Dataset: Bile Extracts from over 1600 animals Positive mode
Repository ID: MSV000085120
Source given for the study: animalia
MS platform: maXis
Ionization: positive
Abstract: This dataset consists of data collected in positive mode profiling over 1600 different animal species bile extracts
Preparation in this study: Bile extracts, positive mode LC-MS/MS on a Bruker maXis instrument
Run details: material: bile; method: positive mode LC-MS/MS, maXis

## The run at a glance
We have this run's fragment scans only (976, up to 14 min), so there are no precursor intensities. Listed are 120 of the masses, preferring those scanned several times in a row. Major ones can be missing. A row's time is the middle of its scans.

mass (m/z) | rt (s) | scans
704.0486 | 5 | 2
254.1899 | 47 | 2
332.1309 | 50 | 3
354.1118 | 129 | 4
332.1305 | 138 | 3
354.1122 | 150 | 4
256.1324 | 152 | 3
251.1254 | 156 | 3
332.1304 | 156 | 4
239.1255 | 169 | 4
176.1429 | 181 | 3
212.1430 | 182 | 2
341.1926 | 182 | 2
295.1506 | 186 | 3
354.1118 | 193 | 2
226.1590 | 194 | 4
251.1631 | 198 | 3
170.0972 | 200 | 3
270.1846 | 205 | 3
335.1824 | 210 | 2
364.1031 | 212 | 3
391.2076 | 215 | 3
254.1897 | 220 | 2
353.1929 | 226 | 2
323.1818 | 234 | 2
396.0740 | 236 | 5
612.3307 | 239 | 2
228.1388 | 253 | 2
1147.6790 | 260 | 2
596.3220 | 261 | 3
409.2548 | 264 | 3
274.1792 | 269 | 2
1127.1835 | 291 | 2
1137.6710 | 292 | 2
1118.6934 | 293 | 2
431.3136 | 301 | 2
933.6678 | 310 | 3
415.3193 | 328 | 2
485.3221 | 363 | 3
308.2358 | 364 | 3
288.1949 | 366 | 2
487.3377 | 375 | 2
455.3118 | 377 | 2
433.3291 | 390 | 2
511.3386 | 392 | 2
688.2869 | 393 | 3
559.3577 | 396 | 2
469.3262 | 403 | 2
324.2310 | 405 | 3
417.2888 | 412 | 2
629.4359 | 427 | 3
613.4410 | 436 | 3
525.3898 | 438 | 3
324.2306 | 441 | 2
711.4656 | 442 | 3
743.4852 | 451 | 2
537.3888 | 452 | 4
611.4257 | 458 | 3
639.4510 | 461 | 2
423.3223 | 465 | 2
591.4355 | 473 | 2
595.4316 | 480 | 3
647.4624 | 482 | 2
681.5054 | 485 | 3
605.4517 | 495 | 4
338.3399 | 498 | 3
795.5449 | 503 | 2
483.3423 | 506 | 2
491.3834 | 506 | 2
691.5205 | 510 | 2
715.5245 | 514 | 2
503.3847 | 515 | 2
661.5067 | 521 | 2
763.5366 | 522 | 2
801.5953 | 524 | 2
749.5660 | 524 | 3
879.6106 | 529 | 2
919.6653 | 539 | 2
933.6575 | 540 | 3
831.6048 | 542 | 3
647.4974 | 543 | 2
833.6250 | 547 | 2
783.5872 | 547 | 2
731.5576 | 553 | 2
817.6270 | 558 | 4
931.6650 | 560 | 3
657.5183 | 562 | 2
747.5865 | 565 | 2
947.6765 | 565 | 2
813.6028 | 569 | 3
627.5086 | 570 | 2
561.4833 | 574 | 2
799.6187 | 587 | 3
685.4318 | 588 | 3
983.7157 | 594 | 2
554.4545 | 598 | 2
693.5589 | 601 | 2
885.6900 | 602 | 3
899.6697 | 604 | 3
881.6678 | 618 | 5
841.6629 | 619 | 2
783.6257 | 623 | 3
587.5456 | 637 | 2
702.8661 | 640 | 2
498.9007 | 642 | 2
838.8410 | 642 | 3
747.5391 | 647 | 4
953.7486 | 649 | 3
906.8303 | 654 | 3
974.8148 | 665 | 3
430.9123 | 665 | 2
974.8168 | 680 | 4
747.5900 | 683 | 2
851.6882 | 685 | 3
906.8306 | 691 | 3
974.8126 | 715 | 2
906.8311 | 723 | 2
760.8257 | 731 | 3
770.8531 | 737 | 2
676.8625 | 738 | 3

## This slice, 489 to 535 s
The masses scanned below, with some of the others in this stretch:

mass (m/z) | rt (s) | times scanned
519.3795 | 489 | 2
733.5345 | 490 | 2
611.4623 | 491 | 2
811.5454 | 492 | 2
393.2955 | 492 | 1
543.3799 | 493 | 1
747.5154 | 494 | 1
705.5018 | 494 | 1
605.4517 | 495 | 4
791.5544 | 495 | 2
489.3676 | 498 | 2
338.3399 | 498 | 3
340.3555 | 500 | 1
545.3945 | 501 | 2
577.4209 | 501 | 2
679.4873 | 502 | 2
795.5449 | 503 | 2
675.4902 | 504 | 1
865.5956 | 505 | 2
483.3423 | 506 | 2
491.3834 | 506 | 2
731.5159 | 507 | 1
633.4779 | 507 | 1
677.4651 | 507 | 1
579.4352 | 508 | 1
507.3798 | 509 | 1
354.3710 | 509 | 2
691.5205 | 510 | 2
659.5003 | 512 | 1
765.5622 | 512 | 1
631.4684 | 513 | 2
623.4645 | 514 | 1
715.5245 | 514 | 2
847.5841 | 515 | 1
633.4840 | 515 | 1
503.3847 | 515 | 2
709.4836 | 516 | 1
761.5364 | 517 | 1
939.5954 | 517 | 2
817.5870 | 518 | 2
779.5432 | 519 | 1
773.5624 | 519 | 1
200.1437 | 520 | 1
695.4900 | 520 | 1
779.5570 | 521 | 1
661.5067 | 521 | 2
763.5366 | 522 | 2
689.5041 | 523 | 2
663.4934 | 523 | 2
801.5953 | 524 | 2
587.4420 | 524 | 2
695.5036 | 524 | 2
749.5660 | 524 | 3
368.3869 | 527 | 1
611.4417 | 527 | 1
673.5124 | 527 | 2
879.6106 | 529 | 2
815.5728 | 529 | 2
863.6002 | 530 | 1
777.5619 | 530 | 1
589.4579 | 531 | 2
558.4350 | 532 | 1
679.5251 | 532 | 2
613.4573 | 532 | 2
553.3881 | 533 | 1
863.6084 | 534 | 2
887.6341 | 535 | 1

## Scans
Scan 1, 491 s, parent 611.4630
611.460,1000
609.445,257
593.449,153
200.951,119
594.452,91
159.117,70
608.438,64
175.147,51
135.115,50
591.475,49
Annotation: Fragments with one fitting formula: 159.117 C12H15+. No confident formula. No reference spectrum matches.

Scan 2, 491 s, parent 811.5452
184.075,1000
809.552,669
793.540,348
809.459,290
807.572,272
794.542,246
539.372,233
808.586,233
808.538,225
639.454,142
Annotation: Mass differences fit H2O to 793.540. No confident formula. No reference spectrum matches.

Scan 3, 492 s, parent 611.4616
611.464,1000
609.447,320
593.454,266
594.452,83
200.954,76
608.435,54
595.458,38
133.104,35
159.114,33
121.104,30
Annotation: Mass differences fit H2O to 593.454. No confident formula. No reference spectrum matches.

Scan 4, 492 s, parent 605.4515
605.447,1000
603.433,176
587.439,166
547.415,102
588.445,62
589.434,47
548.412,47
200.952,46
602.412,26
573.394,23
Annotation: Formula only (level 4): C35H60N2O6, [M+H]+.
Peaks: 547.415 C32H55N2O5+ (C3H6O lost); 587.439 C35H59N2O5+ (H2O lost); 605.447 C35H61N2O6+ (precursor)

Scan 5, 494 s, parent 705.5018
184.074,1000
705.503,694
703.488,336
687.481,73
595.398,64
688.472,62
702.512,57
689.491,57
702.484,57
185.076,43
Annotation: Candidate ion formulas, none certain: C40H69N2O8+, score 0.18. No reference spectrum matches.

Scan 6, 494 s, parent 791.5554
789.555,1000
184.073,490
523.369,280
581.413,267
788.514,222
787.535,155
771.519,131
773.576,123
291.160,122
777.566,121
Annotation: Tentative composition C41H80N2O10P+. This ion alone may not settle the call.

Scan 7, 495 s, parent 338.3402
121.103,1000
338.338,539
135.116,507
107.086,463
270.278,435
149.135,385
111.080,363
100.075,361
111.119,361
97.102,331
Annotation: The ion is C22H44NO+.

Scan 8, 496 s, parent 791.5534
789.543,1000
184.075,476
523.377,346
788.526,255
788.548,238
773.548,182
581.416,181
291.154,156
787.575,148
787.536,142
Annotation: Tentative composition C41H80N2O10P+. This ion alone may not settle the call.

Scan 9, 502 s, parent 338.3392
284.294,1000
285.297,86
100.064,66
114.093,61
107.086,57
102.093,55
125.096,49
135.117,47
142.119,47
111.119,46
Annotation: C22H44NO+; most likely C22H43NO as [M+H]+. No structure assigned. Confidence 0.76.
Peaks: 107.086 C8H11+; 125.096 C8H13O+; 135.117 C10H15+; 284.294 C18H38NO+ (C4H6 lost)

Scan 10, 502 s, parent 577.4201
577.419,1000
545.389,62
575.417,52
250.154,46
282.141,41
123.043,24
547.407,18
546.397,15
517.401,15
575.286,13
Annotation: Mass differences fit CH2O to 547.407, C2H4O2 to 517.401. No confident formula. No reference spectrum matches.

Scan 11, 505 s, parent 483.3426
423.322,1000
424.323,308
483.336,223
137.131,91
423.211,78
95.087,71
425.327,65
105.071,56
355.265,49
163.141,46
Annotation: Tentative composition C26H47N2O6+. This ion alone may not settle the call. Confidence 0.75.
Peaks: 95.087 C7H11+; 105.071 C8H9+; 137.131 C10H17+; 355.265 C24H35O2+; 423.322 C24H43N2O4+ (C2H4O2 lost)

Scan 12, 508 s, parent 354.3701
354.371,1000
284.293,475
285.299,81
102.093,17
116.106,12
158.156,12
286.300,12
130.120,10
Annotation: C23H48NO+; most likely C23H47NO as [M+H]+. No structure assigned. Confidence 1.00. Likely class: Fatty Acyls.
Peaks: 284.293 C18H38NO+ (C5H10 lost); 354.371 C23H48NO+ (precursor)

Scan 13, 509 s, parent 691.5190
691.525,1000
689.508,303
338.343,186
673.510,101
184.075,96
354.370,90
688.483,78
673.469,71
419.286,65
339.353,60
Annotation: Tentative composition C37H74N2O7P+. What was isolated is the M+2 isotope of that ion.

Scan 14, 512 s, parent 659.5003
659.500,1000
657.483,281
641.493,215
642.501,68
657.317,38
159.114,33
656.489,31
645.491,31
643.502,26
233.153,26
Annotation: Mass differences fit H2O to 641.493. Candidate ion formulas, none certain: C39H67N2O6+, score 0.21; C36H71N2O6S+, score 0.08. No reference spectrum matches.

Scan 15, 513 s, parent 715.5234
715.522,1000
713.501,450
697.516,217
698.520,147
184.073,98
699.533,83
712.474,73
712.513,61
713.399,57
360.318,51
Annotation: Mass differences fit H2O to 697.516. No confident formula. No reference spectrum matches.

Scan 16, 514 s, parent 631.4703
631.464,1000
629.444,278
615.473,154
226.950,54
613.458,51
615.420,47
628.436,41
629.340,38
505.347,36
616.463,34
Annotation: Mass differences fit H2O to 613.458. No confident formula. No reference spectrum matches.

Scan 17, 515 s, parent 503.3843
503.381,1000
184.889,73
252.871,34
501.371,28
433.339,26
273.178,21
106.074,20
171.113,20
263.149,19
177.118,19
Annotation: The ion is C30H56KO3+. This ion alone may not settle the call.

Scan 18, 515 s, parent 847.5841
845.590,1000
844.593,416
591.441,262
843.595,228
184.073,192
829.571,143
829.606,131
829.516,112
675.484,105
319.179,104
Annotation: Tentative composition C46H85N2NaO8P+. This ion alone may not settle the call.

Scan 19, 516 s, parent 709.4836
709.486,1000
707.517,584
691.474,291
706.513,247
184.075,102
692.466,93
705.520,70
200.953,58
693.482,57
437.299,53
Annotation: Mass differences fit H2O to 691.474. No confident formula. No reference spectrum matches.

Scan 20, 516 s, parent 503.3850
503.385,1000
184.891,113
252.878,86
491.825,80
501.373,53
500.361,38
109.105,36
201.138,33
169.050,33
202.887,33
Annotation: The ion is C30H56KO3+. This ion alone may not settle the call.

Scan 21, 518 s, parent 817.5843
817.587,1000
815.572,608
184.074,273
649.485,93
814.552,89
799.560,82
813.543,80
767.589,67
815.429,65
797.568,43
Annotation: Tentative composition C44H83NO10P+. What was isolated is the M+1 isotope of that ion.

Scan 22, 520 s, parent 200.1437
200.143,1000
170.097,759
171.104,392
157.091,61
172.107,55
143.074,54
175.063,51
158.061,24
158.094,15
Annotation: The ion is C14H18N+. Confidence 1.00.
Peaks: 170.097 C12H12N+ (C2H6 lost); 200.143 C14H18N+ (precursor)

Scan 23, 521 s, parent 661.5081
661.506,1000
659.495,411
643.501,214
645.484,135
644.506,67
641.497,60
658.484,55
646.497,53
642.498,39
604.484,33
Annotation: Mass differences fit H2O to 643.501. Candidate ion formulas, none certain: C39H69N2O6+, score 0.09; C34H69N4O8+, score 0.08. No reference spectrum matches.

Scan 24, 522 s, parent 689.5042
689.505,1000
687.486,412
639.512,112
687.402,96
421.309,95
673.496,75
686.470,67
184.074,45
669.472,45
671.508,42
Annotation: No confident formula. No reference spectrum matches.

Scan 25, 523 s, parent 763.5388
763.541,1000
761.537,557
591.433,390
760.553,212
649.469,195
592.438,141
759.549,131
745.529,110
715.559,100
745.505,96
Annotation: Mass differences fit H2O to 745.529. No confident formula. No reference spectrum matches.

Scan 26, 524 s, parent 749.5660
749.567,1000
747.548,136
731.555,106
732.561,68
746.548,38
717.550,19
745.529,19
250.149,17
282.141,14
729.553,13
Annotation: Mass differences fit H2O to 731.555. Candidate ion formulas, none certain: C43H77N2O8+, score 0.56. If right, neutral C43H76N2O8, [M+H]+. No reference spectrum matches.

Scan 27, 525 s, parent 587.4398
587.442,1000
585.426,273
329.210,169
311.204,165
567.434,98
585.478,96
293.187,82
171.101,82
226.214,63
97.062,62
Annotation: Mass differences fit HF to 567.434. No confident formula. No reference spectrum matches.

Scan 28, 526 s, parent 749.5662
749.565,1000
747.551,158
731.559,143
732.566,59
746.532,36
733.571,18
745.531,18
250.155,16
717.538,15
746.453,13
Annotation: Mass differences fit H2O to 731.559. Candidate ion formulas, none certain: C43H77N2O8+, score 0.67. If right, neutral C43H76N2O8, [M+H]+. Under C43H77N2O8+: peaks explained: 731.559 C43H75N2O7+, 717.538 C42H73N2O7+. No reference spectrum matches.

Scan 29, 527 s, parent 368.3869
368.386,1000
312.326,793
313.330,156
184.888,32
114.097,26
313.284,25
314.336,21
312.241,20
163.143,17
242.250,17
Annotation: C24H50NO+; most likely C24H49NO as [M+H]+. No structure assigned. Confidence 0.82. Likely class: Fatty Acyls. This scan alone may not settle the call.
Ranked candidates for C24H49NO [M+H]+: N,N-dibutylhexadecanamide, CCCCCCCCCCCCCCCC(=O)N(CCCC)CCCC 33%; CCCCCCCCCCCCCCCC(=O)N(CC(C)C)CC(C)C (in silico) 5%; something else 62%
Peaks: 312.326 C20H42NO+ (C4H8 lost); 368.386 C24H50NO+ (precursor)

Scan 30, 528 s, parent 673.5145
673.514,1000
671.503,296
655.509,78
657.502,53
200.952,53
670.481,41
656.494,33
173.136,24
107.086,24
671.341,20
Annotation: Mass differences fit H2O to 655.509. Fragments with one fitting formula: 107.086 C8H11+. No confident formula. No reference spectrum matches.

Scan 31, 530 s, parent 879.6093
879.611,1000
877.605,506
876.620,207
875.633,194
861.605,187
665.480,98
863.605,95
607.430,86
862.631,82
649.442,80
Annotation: Mass differences fit H2O to 861.605. No confident formula. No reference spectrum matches.

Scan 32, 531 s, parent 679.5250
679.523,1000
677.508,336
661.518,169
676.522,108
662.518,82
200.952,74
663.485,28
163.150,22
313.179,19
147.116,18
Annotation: Tentative composition C44H71O5+. This ion alone may not settle the call.

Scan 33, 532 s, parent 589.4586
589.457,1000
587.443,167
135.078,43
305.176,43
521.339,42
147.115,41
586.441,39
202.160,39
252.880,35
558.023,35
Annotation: Tentative composition C38H62NaO3+. This ion alone may not settle the call.

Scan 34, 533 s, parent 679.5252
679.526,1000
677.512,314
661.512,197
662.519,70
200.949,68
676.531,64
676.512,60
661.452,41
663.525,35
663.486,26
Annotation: Tentative composition C44H71O5+. This ion alone may not settle the call.

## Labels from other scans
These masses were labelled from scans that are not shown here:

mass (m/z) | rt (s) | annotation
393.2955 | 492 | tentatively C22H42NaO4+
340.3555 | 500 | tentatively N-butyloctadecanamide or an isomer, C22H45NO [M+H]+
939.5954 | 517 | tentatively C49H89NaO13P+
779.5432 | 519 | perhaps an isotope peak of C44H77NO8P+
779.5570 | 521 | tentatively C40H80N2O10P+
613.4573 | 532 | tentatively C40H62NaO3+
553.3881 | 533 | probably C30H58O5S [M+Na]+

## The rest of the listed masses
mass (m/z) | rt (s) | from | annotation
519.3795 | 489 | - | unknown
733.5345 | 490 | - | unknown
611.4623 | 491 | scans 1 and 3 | unknown
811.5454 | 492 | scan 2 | unknown
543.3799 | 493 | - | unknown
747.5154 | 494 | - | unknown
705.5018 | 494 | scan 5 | unknown
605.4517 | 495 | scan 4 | probably C35H60N2O6 [M+H]+
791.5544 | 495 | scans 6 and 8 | tentatively C41H80N2O10P+
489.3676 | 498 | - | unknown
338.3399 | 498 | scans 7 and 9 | probably C22H43NO [M+H]+
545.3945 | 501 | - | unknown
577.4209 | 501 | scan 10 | unknown
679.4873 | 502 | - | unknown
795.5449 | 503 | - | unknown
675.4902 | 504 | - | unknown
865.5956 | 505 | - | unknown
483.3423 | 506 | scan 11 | tentatively C26H47N2O6+
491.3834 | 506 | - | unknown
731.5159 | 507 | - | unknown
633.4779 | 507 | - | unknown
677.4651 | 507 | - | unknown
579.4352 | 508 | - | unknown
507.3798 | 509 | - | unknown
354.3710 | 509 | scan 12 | probably C23H47NO [M+H]+
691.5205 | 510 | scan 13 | perhaps an isotope peak of C37H74N2O7P+
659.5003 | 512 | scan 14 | unknown
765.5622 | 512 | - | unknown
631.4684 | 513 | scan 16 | unknown
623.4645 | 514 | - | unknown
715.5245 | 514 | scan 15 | unknown
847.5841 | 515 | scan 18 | tentatively C46H85N2NaO8P+
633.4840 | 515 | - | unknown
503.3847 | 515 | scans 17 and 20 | probably C30H56KO3+
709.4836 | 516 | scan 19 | unknown
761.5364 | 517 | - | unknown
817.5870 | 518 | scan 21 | perhaps an isotope peak of C44H83NO10P+
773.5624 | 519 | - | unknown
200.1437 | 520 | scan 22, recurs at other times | C14H18N+ (perhaps background, or a peak's tail)
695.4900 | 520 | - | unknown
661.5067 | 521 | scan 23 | unknown
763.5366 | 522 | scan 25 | unknown
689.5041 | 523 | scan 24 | unknown
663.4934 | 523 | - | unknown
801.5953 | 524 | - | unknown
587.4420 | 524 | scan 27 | unknown
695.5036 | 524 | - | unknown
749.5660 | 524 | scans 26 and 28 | unknown
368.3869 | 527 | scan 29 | probably C24H49NO [M+H]+
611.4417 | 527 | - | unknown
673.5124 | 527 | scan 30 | unknown
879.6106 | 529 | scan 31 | unknown
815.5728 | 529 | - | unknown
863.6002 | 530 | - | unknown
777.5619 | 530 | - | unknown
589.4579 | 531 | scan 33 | tentatively C38H62NaO3+
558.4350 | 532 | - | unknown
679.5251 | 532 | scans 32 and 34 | tentatively C44H71O5+
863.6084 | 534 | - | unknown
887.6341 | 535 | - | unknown